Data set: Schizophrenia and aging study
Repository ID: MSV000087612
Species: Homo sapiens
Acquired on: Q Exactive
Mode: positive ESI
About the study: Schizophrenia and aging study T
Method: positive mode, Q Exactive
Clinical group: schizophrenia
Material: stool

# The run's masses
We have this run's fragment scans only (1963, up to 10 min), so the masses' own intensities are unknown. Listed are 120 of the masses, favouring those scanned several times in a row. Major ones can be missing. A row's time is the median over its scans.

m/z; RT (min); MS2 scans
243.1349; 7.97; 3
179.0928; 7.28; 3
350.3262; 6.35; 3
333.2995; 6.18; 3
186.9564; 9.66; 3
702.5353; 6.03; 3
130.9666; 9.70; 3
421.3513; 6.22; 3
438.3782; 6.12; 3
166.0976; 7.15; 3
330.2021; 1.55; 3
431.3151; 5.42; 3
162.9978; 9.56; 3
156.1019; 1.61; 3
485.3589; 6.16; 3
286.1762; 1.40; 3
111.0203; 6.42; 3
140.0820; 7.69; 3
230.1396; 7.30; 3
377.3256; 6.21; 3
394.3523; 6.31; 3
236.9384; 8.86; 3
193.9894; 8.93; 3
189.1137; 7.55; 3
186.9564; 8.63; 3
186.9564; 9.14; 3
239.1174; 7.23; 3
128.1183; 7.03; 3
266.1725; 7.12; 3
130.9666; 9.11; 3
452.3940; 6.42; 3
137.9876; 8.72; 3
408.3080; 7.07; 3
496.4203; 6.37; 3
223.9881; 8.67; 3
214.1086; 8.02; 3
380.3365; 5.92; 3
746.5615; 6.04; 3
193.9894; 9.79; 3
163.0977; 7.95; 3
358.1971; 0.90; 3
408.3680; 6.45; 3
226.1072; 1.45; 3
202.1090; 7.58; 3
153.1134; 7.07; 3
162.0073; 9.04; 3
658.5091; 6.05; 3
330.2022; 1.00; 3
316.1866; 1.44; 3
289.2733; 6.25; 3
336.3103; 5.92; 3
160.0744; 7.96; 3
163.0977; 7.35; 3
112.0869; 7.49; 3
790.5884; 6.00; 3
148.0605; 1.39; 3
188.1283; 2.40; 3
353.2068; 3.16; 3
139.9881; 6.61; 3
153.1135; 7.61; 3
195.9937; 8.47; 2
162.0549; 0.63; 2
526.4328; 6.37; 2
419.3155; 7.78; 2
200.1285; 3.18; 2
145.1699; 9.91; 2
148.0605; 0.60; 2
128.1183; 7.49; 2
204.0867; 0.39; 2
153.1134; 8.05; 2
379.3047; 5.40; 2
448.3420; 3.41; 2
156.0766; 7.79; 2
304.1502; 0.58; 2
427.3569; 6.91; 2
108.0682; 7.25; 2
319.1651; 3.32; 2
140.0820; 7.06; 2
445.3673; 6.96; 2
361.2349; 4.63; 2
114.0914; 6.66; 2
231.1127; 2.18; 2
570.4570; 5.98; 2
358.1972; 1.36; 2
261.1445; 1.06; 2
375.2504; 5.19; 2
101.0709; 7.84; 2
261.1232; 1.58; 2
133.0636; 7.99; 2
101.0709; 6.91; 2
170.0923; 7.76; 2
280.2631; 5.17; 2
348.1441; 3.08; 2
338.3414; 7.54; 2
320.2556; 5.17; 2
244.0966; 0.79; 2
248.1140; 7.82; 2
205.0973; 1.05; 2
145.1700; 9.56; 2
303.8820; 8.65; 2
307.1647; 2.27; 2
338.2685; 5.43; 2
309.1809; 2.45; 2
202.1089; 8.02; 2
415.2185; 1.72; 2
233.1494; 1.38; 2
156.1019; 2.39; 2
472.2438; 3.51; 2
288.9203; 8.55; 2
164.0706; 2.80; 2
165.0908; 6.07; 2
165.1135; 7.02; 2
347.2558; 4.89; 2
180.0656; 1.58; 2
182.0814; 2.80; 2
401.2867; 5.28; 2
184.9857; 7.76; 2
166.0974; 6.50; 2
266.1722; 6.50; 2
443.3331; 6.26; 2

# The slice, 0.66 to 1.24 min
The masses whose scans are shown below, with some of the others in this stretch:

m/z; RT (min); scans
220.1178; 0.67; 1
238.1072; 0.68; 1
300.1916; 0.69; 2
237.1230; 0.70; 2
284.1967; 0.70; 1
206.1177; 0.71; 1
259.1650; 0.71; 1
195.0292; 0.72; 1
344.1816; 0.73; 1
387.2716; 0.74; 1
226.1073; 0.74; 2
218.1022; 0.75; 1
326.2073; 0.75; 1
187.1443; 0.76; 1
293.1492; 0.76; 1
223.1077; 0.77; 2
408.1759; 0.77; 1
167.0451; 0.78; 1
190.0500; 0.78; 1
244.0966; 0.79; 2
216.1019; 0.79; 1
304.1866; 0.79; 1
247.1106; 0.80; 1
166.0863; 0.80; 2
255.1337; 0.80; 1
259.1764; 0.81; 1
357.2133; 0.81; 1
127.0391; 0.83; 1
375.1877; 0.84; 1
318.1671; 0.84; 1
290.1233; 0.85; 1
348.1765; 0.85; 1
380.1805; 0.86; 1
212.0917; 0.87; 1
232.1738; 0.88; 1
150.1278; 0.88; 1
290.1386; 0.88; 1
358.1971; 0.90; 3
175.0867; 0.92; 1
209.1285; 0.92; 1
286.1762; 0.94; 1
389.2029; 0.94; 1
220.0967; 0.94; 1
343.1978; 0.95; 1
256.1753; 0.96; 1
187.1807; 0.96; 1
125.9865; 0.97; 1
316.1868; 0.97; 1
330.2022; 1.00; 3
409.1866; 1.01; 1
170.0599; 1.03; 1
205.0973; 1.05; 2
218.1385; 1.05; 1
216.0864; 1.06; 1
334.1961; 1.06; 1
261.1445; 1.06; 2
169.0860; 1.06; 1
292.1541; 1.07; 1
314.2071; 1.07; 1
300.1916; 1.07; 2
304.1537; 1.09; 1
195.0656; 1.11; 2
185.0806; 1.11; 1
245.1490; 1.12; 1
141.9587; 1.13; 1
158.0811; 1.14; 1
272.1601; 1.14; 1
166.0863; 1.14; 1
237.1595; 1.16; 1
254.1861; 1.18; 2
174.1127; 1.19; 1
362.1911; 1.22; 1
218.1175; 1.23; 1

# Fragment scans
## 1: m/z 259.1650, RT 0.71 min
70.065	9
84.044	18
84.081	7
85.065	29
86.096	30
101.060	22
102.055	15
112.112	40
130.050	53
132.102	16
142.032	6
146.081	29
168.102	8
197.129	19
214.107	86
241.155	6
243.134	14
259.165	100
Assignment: C12H23N2O4+; most likely C12H22N2O4 as [M+H]+. No structure assigned.
Annotated peaks: m/z 259.165 precursor; m/z 243.134 C11H19N2O4+ (CH4 lost); m/z 241.155 C12H21N2O3+ (H2O lost); m/z 214.107 C10H16NO4+ (C2H7N lost); m/z 197.129 C10H17N2O2+ (C2H6O2 lost); m/z 168.102 C9H14NO2+ (C3H9NO2 lost); m/z 146.081 C6H12NO3+; m/z 132.102 C6H14NO2+; m/z 130.050 C5H8NO3+; m/z 112.112 C7H14N+; m/z 102.055 C4H8NO2+; m/z 101.060 C5H9O2+; m/z 86.096 C5H12N+; m/z 85.065 C5H9O+; m/z 84.081 C5H10N+; m/z 84.044 C4H6NO+; m/z 70.065 C4H8N+

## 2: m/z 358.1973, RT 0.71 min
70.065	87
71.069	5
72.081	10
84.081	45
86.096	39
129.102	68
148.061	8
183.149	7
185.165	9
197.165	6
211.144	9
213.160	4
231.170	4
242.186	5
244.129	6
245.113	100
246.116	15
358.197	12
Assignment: Tentatively Ile-Pro-Glu, CCC(C)C(N)C(=O)N1CCCC1C(=O)NC(CCC(=O)O)C(=O)O or a related isomer (C16H27N3O6, [M+H]+).
Annotated peaks: m/z 358.197 precursor; m/z 245.113 C10H17N2O5+; m/z 244.129 C10H18N3O4+; m/z 242.186 C12H24N3O2+; m/z 211.144 C11H19N2O2+; m/z 197.165 C11H21N2O+; m/z 185.165 C10H21N2O+; m/z 183.149 C10H19N2O+; m/z 148.061 C5H10NO4+; m/z 129.102 C6H13N2O+; m/z 86.096 C5H12N+; m/z 84.081 C5H10N+; m/z 72.081 C4H10N+; m/z 70.065 C4H8N+
Possible structures for C16H27N3O6 [M+H]+ (probability): Ile-Pro-Glu, CCC(C)C(N)C(=O)N1CCCC1C(=O)NC(CCC(=O)O)C(=O)O, p=0.08; Leu-Pro-Glu, CC(C)CC(N)C(=O)N1CCCC1C(=O)NC(CCC(=O)O)C(=O)O, p=0.04; none of these, p=0.88

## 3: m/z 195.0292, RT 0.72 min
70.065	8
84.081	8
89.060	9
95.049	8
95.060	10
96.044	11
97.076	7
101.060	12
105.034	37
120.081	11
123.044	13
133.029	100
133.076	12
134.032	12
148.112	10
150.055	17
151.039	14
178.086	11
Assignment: Ranked ion formulas (unconfirmed): C9H7O5+ 0.23. Losses from the precursor: CO2 to 151.039. Small ions: 123.044 C7H7O2+.

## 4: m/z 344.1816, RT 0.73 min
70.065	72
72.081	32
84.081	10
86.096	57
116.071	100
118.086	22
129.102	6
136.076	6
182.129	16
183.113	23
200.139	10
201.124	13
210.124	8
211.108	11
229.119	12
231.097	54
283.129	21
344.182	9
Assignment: C15H26N3O6+; most likely C15H25N3O6 as [M+H]+. No structure assigned.
Annotated peaks: m/z 344.182 precursor; m/z 283.129 C13H19N2O5+ (C2H7NO lost); m/z 231.097 C9H15N2O5+; m/z 229.119 C10H17N2O4+; m/z 211.108 C10H15N2O3+; m/z 210.124 C10H16N3O2+; m/z 201.124 C9H17N2O3+; m/z 200.139 C9H18N3O2+; m/z 183.113 C9H15N2O2+; m/z 182.129 C9H16N3O+; m/z 136.076 C8H10NO+; m/z 129.102 C6H13N2O+; m/z 118.086 C5H12NO2+; m/z 116.071 C5H10NO2+; m/z 86.096 C5H12N+; m/z 84.081 C5H10N+; m/z 72.081 C4H10N+; m/z 70.065 C4H8N+
Possible structures for C15H25N3O6 [M+H]+ (probability): Ile-Asp-Pro, CCC(C)C(N)C(=O)NC(CC(=O)O)C(=O)N1CCCC1C(=O)O, p=0.49; Leu-Asp-Pro, CC(C)CC(N)C(=O)NC(CC(=O)O)C(=O)N1CCCC1C(=O)O, p=0.11; none of these, p=0.40

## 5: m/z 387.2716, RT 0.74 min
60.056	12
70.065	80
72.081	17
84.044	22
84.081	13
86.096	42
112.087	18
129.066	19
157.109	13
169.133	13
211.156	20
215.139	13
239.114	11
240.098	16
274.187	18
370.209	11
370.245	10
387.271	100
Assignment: C17H35N6O4+; most likely C17H34N6O4 as [M+H]+. No structure assigned.
Annotated peaks: m/z 387.271 precursor; m/z 370.245 C17H32N5O4+ (NH3 lost); m/z 274.187 C11H24N5O3+; m/z 215.139 C10H19N2O3+; m/z 211.156 C10H19N4O+; m/z 169.133 C9H17N2O+; m/z 157.109 C6H13N4O+; m/z 129.066 C5H9N2O2+; m/z 112.087 C5H10N3+; m/z 86.096 C5H12N+; m/z 84.081 C5H10N+; m/z 84.044 C4H6NO+; m/z 72.081 C4H10N+; m/z 70.065 C4H8N+

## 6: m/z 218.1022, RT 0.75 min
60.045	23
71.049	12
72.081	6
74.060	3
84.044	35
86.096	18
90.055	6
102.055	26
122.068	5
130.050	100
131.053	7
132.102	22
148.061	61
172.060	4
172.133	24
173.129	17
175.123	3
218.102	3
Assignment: C9H16NO5+; most likely C9H15NO5 as [M+H]+. No structure assigned.
Annotated peaks: m/z 218.102 precursor; m/z 148.061 C5H10NO4+ (C4H6O lost); m/z 132.102 C6H14NO2+ (C3H2O3 lost); m/z 130.050 C5H8NO3+ (C4H8O2 lost); m/z 102.055 C4H8NO2+; m/z 90.055 C3H8NO2+; m/z 86.096 C5H12N+; m/z 84.044 C4H6NO+; m/z 72.081 C4H10N+; m/z 71.049 C4H7O+; m/z 60.045 C2H6NO+
Possible structures for C9H15NO5 [M+H]+ (probability): 2-(butanoylamino)pentanedioic acid, CCCC(=O)NC(CCC(=O)O)C(=O)O, p=0.41; none of these, p=0.59

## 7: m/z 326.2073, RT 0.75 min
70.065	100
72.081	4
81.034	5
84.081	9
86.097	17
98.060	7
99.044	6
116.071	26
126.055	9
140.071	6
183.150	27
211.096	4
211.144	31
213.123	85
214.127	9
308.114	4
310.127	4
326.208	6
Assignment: Tentatively Ile-Pro-Pro, CCC(C)C(N)C(=O)N1CCCC1C(=O)N1CCCC1C(=O)O or a related isomer (C16H27N3O4, [M+H]+).
Annotated peaks: m/z 326.208 precursor; m/z 213.123 C10H17N2O3+; m/z 211.144 C11H19N2O2+; m/z 183.150 C10H19N2O+; m/z 140.071 C7H10NO2+; m/z 126.055 C6H8NO2+; m/z 116.071 C5H10NO2+; m/z 99.044 C5H7O2+; m/z 98.060 C5H8NO+; m/z 86.097 C5H12N+; m/z 84.081 C5H10N+; m/z 81.034 C5H5O+; m/z 72.081 C4H10N+; m/z 70.065 C4H8N+

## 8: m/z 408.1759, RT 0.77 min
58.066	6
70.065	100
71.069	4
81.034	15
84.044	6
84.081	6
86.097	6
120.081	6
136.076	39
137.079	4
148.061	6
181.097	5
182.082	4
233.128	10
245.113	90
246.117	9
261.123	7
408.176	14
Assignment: Likely Tyr-Pro-Glu, NC(Cc1ccc(O)cc1)C(=O)N1CCCC1C(=O)NC(CCC(=O)O)C(=O)O or a close isomer (C19H25N3O7, [M+H]+).
Annotated peaks: m/z 408.176 precursor; m/z 261.123 C14H17N2O3+; m/z 245.113 C10H17N2O5+; m/z 233.128 C13H17N2O2+; m/z 182.082 C9H12NO3+; m/z 181.097 C9H13N2O2+; m/z 148.061 C5H10NO4+; m/z 136.076 C8H10NO+; m/z 120.081 C8H10N+; m/z 86.097 C5H12N+; m/z 84.081 C5H10N+; m/z 84.044 C4H6NO+; m/z 81.034 C5H5O+; m/z 70.065 C4H8N+; m/z 58.066 C3H8N+

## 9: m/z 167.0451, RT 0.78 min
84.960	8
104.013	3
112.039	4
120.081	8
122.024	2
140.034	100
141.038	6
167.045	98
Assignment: C7H7N2O3+; most likely C7H6N2O3 as [M+H]+. No structure assigned.
Annotated peaks: m/z 167.045 precursor; m/z 140.034 C6H6NO3+ (HCN lost)
Possible structures for C7H6N2O3 [M+H]+ (probability): 6-carbamoylpyridine-2-carboxylic acid, NC(=O)c1cccc(C(=O)O)n1, p=0.12; 2-carbamoylpyridine-4-carboxylic acid, NC(=O)c1cc(C(=O)O)ccn1, p=0.08; none of these, p=0.80

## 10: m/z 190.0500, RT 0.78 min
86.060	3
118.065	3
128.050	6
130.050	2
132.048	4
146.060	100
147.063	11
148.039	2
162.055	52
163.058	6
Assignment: C10H8NO3+; most likely C10H7NO3 as [M+H]+. No structure assigned.
Annotated peaks: m/z 162.055 C9H8NO2+ (CO lost); m/z 146.060 C9H8NO+ (CO2 lost); m/z 128.050 C9H6N+ (CH2O3 lost)

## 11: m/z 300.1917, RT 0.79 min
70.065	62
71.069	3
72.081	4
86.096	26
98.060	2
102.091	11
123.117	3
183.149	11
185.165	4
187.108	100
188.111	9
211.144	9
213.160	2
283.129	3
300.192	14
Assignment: Level 3: related to the [M+H]+ ion of diprotin A, CCC(C)C(N)C(=O)N1CCCC1C(=O)NC(C(=O)O)C(C)CC, with -C3H6 (-42.0470 Da). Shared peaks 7, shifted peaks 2. That gives C14H25N3O4 ([M+H]+).
Annotated peaks: m/z 300.192 precursor; m/z 211.144 C11H19N2O2+ (C3H7NO2 lost); m/z 187.108 C8H15N2O3+; m/z 183.149 C10H19N2O+; m/z 98.060 C5H8NO+; m/z 86.096 C5H12N+; m/z 72.081 C4H10N+; m/z 70.065 C4H8N+

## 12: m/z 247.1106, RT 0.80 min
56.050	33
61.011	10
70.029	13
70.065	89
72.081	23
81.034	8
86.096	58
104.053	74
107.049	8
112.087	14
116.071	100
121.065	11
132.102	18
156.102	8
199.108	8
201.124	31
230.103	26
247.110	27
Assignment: Ion formula C10H19N2O3S+; adduct and structure open.
Annotated peaks: m/z 247.110 precursor; m/z 201.124 C9H17N2O3+ (CH2S lost); m/z 199.108 C9H15N2O3+ (CH4S lost); m/z 156.102 C8H14NO2+ (C2H5NOS lost); m/z 132.102 C6H14NO2+; m/z 121.065 C8H9O+; m/z 116.071 C5H10NO2+; m/z 107.049 C7H7O+; m/z 104.053 C4H10NS+; m/z 86.096 C5H12N+; m/z 81.034 C5H5O+; m/z 72.081 C4H10N+; m/z 70.065 C4H8N+; m/z 70.029 C3H4NO+; m/z 61.011 C2H5S+; m/z 56.050 C3H6N+

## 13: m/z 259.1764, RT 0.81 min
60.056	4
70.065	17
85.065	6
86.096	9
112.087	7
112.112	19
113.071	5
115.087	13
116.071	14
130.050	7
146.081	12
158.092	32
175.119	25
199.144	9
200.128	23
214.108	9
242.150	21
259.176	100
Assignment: Tentative: Arg-C5:0 (C11H22N4O3, [M+H]+), OC(=O)C(CCCNC(=N)N)NC(=O)CCCC, or a close isomer.
Annotated peaks: m/z 259.176 precursor; m/z 242.150 C11H20N3O3+ (NH3 lost); m/z 200.128 C10H18NO3+ (CH5N3 lost); m/z 199.144 C10H19N2O2+ (CH4N2O lost); m/z 175.119 C6H15N4O2+ (C5H8O lost); m/z 158.092 C6H12N3O2+; m/z 116.071 C5H10NO2+; m/z 115.087 C5H11N2O+; m/z 113.071 C5H9N2O+; m/z 112.087 C5H10N3+; m/z 86.096 C5H12N+; m/z 85.065 C5H9O+; m/z 70.065 C4H8N+

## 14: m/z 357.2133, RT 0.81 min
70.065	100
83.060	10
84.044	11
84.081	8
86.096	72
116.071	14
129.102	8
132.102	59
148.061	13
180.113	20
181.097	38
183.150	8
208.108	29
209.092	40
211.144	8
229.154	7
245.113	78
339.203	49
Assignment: C16H29N4O5+; most likely C16H28N4O5 as [M+H]+. No structure assigned.
Annotated peaks: m/z 339.203 C16H27N4O4+ (H2O lost); m/z 245.113 C10H17N2O5+; m/z 229.154 C11H21N2O3+; m/z 211.144 C11H19N2O2+; m/z 209.092 C10H13N2O3+; m/z 208.108 C10H14N3O2+; m/z 183.150 C10H19N2O+; m/z 181.097 C9H13N2O2+; m/z 180.113 C9H14N3O+; m/z 148.061 C5H10NO4+; m/z 132.102 C6H14NO2+; m/z 129.102 C6H13N2O+; m/z 116.071 C5H10NO2+; m/z 86.096 C5H12N+; m/z 84.081 C5H10N+; m/z 84.044 C4H6NO+; m/z 83.060 C4H7N2+; m/z 70.065 C4H8N+

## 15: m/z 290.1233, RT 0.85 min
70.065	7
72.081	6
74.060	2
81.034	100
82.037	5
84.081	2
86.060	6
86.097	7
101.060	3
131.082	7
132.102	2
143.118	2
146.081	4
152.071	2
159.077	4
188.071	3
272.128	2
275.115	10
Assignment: C12H20NO7+; most likely C12H16O7 as [M+NH4]+. No structure assigned.
Annotated peaks: m/z 81.034 C5H5O+

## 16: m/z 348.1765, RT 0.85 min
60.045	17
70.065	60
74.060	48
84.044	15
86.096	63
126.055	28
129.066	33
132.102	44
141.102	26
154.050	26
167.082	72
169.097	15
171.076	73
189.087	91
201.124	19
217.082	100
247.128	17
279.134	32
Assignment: C14H26N3O7+; most likely C14H25N3O7 as [M+H]+. No structure assigned.
Annotated peaks: m/z 247.128 C10H19N2O5+; m/z 217.082 C8H13N2O5+; m/z 201.124 C9H17N2O3+; m/z 189.087 C7H13N2O4+; m/z 171.076 C7H11N2O3+; m/z 169.097 C8H13N2O2+; m/z 167.082 C8H11N2O2+; m/z 154.050 C7H8NO3+; m/z 141.102 C7H13N2O+; m/z 132.102 C6H14NO2+; m/z 129.066 C5H9N2O2+; m/z 126.055 C6H8NO2+; m/z 86.096 C5H12N+; m/z 84.044 C4H6NO+; m/z 74.060 C3H8NO+; m/z 70.065 C4H8N+; m/z 60.045 C2H6NO+

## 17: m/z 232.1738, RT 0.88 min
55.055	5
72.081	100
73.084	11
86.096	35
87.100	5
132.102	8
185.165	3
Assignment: Tentatively ValylIsoleucine, CCC(C)C(NC(=O)C(N)C(C)C)C(=O)O or a related isomer (C11H22N2O3, [M+H]+). The selected precursor is its M+1 isotope peak.

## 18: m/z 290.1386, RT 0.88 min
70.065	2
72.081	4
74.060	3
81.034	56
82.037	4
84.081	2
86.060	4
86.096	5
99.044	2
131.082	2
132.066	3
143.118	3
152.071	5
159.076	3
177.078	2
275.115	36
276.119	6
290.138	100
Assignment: Best ion formula, uncertain: C16H20NO4+.
Annotated peaks: m/z 290.138 precursor; m/z 275.115 C15H17NO4+•; m/z 152.071 C8H10NO2+; m/z 132.066 C5H10NO3+; m/z 86.096 C5H12N+; m/z 86.060 C4H8NO+; m/z 81.034 C5H5O+; m/z 74.060 C3H8NO+; m/z 72.081 C4H10N+; m/z 70.065 C4H8N+

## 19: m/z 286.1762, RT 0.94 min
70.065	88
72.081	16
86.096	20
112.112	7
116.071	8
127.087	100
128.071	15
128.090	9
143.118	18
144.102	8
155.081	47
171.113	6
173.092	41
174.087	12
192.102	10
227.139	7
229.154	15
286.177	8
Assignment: C13H24N3O4+; most likely C13H23N3O4 as [M+H]+. No structure assigned.
Annotated peaks: m/z 286.177 precursor; m/z 229.154 C11H21N2O3+ (C2H3NO lost); m/z 227.139 C11H19N2O3+ (C2H5NO lost); m/z 192.102 C11H14NO2+; m/z 174.087 C6H12N3O3+; m/z 173.092 C7H13N2O3+; m/z 171.113 C8H15N2O2+; m/z 155.081 C7H11N2O2+; m/z 144.102 C7H14NO2+; m/z 143.118 C7H15N2O+; m/z 128.071 C6H10NO2+; m/z 127.087 C6H11N2O+; m/z 116.071 C5H10NO2+; m/z 112.112 C7H14N+; m/z 86.096 C5H12N+; m/z 72.081 C4H10N+; m/z 70.065 C4H8N+

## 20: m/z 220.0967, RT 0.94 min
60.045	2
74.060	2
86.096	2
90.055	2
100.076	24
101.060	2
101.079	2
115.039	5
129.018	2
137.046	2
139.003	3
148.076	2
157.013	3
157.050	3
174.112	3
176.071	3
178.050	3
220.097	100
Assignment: Ion formula C12H14NO3+; adduct and structure open.
Annotated peaks: m/z 220.097 precursor; m/z 178.050 C9H8NO3+ (C3H6 lost); m/z 176.071 C10H10NO2+ (C2H4O lost); m/z 148.076 C9H10NO+ (C3H4O2 lost); m/z 115.039 C5H7O3+; m/z 101.060 C5H9O2+; m/z 100.076 C5H10NO+; m/z 90.055 C3H8NO2+; m/z 74.060 C3H8NO+; m/z 60.045 C2H6NO+

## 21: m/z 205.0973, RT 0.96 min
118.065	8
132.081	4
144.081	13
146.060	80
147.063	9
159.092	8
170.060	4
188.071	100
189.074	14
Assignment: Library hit: Tryptophan; C11H12N2O2; [M+H]+; C(c1c[nH]c2ccccc12)C(N)C(=O)O. Ambiguous: O=C(O)CNCc1c[nH]c2ccccc12 fits too.
Annotated peaks: m/z 188.071 C11H10NO2+ (NH3 lost); m/z 170.060 C11H8NO+ (H2O + NH3 lost); m/z 159.092 C10H11N2+ (CH2O2 lost); m/z 146.060 C9H8NO+ (C2H5NO lost); m/z 144.081 C10H10N+ (CH3NO2 lost); m/z 132.081 C9H10N+ (C2H3NO2 lost); m/z 118.065 C8H8N+ (C3H5NO2 lost)

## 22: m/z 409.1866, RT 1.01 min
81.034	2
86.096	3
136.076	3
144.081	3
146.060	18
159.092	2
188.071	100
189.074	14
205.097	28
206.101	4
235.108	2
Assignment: Comes out with scan 21, and together they fit one molecule, C11H12N2O2, as [M+H]+ there and [2M+H]+ here. That would make the ion C22H25N4O4+.
Annotated peaks: m/z 205.097 C11H13N2O2+; m/z 188.071 C11H10NO2+; m/z 146.060 C9H8NO+

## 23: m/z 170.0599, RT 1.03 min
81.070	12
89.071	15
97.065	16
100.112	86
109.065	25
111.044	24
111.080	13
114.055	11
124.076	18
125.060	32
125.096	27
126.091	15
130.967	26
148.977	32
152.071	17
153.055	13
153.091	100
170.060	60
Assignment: Ion formula C11H8NO+; adduct and structure open. This ion alone may not settle the call. Some main peaks are unassigned, so the spectrum may be mixed.

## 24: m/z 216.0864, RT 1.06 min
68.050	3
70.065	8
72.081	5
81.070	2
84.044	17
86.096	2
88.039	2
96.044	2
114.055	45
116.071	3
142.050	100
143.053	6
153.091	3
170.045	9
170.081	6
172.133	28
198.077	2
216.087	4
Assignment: C9H14NO5+; most likely C9H13NO5 as [M+H]+. No structure assigned. Likely class: Carboxylic acids and derivatives.
Annotated peaks: m/z 216.087 precursor; m/z 170.081 C8H12NO3+ (CH2O2 lost); m/z 170.045 C7H8NO4+ (C2H6O lost); m/z 142.050 C6H8NO3+ (C3H6O2 lost); m/z 114.055 C5H8NO2+; m/z 84.044 C4H6NO+; m/z 72.081 C4H10N+; m/z 70.065 C4H8N+

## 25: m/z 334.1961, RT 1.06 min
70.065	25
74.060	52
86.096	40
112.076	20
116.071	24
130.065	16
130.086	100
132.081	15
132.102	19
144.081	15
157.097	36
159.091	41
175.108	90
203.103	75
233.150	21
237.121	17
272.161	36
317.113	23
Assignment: Tentatively Thr-Thr-Leu, CC(C)CC(NC(=O)C(NC(=O)C(N)C(C)O)C(C)O)C(=O)O or a related isomer (C14H27N3O6, [M+H]+).
Annotated peaks: m/z 272.161 C12H22N3O4+ (C2H6O2 lost); m/z 233.150 C10H21N2O4+; m/z 203.103 C8H15N2O4+; m/z 175.108 C7H15N2O3+; m/z 159.091 C10H11N2+; m/z 157.097 C7H13N2O2+; m/z 144.081 C10H10N+; m/z 132.102 C6H14NO2+; m/z 132.081 C9H10N+; m/z 130.086 C6H12NO2+; m/z 130.065 C9H8N+; m/z 116.071 C5H10NO2+; m/z 112.076 C6H10NO+; m/z 86.096 C5H12N+; m/z 74.060 C3H8NO+; m/z 70.065 C4H8N+
Possible structures for C14H27N3O6 [M+H]+ (probability): Thr-Thr-Leu, CC(C)CC(NC(=O)C(NC(=O)C(N)C(C)O)C(C)O)C(=O)O, p=0.15; Thr-Thr-Ile, CCC(C)C(NC(=O)C(NC(=O)C(N)C(C)O)C(C)O)C(=O)O, p=0.11; none of these, p=0.74

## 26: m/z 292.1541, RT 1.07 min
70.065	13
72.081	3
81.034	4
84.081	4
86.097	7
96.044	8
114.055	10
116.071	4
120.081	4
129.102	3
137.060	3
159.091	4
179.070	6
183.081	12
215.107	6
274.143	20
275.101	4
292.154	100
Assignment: C16H22NO4+; most likely C16H21NO4 as [M+H]+. No structure assigned.
Annotated peaks: m/z 292.154 precursor; m/z 274.143 C16H20NO3+ (H2O lost); m/z 215.107 C14H15O2+ (C2H7NO2 lost); m/z 183.081 C13H11O+; m/z 179.070 C10H11O3+; m/z 137.060 C8H9O2+; m/z 120.081 C8H10N+; m/z 116.071 C5H10NO2+; m/z 114.055 C5H8NO2+; m/z 96.044 C5H6NO+; m/z 86.097 C5H12N+; m/z 84.081 C5H10N+; m/z 81.034 C5H5O+; m/z 72.081 C4H10N+; m/z 70.065 C4H8N+
Possible structures for C16H21NO4 [M+H]+ (probability): Scillisecocrinine, COc1cc(C23C=CC(O)CC2NCC3)c(CO)cc1O, p=0.08; COc1cc2c(cc1O)CN1CC(O)C23CCC(O)CC13 (in silico), p=0.05; none of these, p=0.87

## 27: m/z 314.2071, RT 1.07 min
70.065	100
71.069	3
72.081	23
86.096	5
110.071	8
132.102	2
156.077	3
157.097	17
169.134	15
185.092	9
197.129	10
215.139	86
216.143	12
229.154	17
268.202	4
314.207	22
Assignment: C15H28N3O4+; most likely C15H27N3O4 as [M+H]+. No structure assigned.
Annotated peaks: m/z 314.207 precursor; m/z 229.154 C11H21N2O3+ (C4H7NO lost); m/z 215.139 C10H19N2O3+ (C5H9NO lost); m/z 197.129 C10H17N2O2+; m/z 185.092 C8H13N2O3+; m/z 169.134 C9H17N2O+; m/z 157.097 C7H13N2O2+; m/z 110.071 C5H8N3+; m/z 86.096 C5H12N+; m/z 72.081 C4H10N+; m/z 70.065 C4H8N+

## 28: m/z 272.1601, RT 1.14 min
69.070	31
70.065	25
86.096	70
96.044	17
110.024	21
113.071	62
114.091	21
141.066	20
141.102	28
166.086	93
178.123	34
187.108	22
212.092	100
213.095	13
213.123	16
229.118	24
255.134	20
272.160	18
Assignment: C12H22N3O4+; most likely C12H21N3O4 as [M+H]+. No structure assigned. Likely class: Carboxylic acids and derivatives.
Annotated peaks: m/z 272.160 precursor; m/z 255.134 C12H19N2O4+ (NH3 lost); m/z 229.118 C10H17N2O4+ (C2H5N lost); m/z 213.123 C10H17N2O3+ (C2H5NO lost); m/z 212.092 C10H14NO4+ (C2H8N2 lost); m/z 187.108 C8H15N2O3+ (C4H7NO lost); m/z 178.123 C11H16NO+ (CH6N2O3 lost); m/z 166.086 C9H12NO2+; m/z 141.102 C7H13N2O+; m/z 141.066 C6H9N2O2+; m/z 114.091 C6H12NO+; m/z 113.071 C5H9N2O+; m/z 110.024 C5H4NO2+; m/z 96.044 C5H6NO+; m/z 86.096 C5H12N+; m/z 70.065 C4H8N+; m/z 69.070 C5H9+

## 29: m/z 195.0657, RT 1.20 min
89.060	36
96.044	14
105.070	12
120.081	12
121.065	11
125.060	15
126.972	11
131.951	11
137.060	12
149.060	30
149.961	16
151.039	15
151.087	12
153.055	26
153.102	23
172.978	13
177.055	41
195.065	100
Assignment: Losses from the precursor: H2O to 177.055, C2H2O to 153.055, CH2O2 to 149.060, C2H2O3 to 121.065. Small ions: 153.055 C8H9O3+, 137.060 C8H9O2+, 125.060 C7H9O2+, 121.065 C8H9O+, 105.070 C8H9+, 89.060 C4H9O2+.

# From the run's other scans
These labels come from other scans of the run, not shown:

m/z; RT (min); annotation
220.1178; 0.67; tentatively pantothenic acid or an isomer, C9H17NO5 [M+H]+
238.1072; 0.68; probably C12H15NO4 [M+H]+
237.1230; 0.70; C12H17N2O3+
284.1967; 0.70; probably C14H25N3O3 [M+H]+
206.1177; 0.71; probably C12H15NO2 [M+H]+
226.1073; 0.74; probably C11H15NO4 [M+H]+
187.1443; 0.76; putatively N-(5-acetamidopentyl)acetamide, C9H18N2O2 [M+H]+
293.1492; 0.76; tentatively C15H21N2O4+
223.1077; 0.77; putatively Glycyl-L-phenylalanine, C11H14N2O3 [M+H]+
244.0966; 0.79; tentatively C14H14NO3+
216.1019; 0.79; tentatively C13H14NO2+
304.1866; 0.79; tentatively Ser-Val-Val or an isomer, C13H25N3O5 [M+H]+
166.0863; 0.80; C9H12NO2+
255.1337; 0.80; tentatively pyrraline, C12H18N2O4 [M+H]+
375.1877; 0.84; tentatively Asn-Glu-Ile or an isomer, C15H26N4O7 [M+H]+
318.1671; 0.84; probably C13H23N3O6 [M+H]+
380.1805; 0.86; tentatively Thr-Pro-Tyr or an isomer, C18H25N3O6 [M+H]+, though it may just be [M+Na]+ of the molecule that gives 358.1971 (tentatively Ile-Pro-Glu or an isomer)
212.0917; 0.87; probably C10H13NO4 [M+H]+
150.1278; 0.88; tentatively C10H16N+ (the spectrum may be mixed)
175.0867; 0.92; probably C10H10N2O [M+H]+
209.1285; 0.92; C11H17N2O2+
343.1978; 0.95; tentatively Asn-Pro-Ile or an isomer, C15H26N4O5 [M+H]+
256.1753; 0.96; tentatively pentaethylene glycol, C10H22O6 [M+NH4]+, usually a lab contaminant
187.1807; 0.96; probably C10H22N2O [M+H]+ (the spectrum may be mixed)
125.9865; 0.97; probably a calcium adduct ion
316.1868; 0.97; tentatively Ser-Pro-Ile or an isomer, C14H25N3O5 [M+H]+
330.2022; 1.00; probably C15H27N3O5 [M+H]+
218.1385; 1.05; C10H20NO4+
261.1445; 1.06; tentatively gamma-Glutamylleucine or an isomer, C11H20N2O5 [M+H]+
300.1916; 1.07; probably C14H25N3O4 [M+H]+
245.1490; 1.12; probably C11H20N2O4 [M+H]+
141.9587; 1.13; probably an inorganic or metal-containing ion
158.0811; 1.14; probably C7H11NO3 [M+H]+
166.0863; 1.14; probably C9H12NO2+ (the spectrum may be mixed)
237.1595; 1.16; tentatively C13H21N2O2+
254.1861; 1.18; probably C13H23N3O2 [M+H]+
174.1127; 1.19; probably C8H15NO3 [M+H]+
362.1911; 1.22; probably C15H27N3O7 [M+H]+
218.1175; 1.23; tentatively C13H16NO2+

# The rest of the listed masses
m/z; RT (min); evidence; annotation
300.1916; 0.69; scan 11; probably C14H25N3O4 [M+H]+
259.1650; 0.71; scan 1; probably C12H22N2O4 [M+H]+
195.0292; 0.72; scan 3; not assigned
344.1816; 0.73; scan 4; probably C15H25N3O6 [M+H]+
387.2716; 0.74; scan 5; probably C17H34N6O4 [M+H]+
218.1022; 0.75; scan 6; probably C9H15NO5 [M+H]+
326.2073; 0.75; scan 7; tentatively Ile-Pro-Pro or an isomer, C16H27N3O4 [M+H]+
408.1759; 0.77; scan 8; likely Tyr-Pro-Glu or an isomer, C19H25N3O7 [M+H]+
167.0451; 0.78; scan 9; probably C7H6N2O3 [M+H]+
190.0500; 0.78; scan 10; probably C10H7NO3 [M+H]+
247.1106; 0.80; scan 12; C10H19N2O3S+
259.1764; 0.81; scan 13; tentatively Arg-C5:0 or an isomer, C11H22N4O3 [M+H]+
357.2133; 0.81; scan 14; probably C16H28N4O5 [M+H]+
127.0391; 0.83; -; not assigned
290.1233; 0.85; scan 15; probably C12H16O7 [M+NH4]+
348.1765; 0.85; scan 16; probably C14H25N3O7 [M+H]+
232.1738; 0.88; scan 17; perhaps an isotope peak of C11H23N2O3+
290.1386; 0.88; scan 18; tentatively C16H20NO4+
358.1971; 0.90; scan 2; tentatively Ile-Pro-Glu or an isomer, C16H27N3O6 [M+H]+
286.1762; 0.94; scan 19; probably C13H23N3O4 [M+H]+
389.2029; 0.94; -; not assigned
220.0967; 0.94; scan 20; C12H14NO3+
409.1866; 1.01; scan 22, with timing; probably [2M+H]+ of the molecule that gives 205.0973 (putatively Tryptophan or an isomer)
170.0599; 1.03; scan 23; probably C11H8NO+ (the spectrum may be mixed)
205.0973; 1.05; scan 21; putatively Tryptophan or an isomer, C11H12N2O2 [M+H]+
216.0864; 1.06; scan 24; probably C9H13NO5 [M+H]+
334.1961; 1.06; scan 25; tentatively Thr-Thr-Leu or an isomer, C14H27N3O6 [M+H]+
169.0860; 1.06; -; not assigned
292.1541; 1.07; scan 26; probably C16H21NO4 [M+H]+
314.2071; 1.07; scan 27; probably C15H27N3O4 [M+H]+
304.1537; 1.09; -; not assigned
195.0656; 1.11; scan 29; not assigned
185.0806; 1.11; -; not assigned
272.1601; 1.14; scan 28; probably C12H21N3O4 [M+H]+

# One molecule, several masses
- At 1.05 min, 2 masses probably come from one molecule, putatively Tryptophan or an isomer (C11H12N2O2): 205.0973 [M+H]+ and 409.1866 [2M+H]+.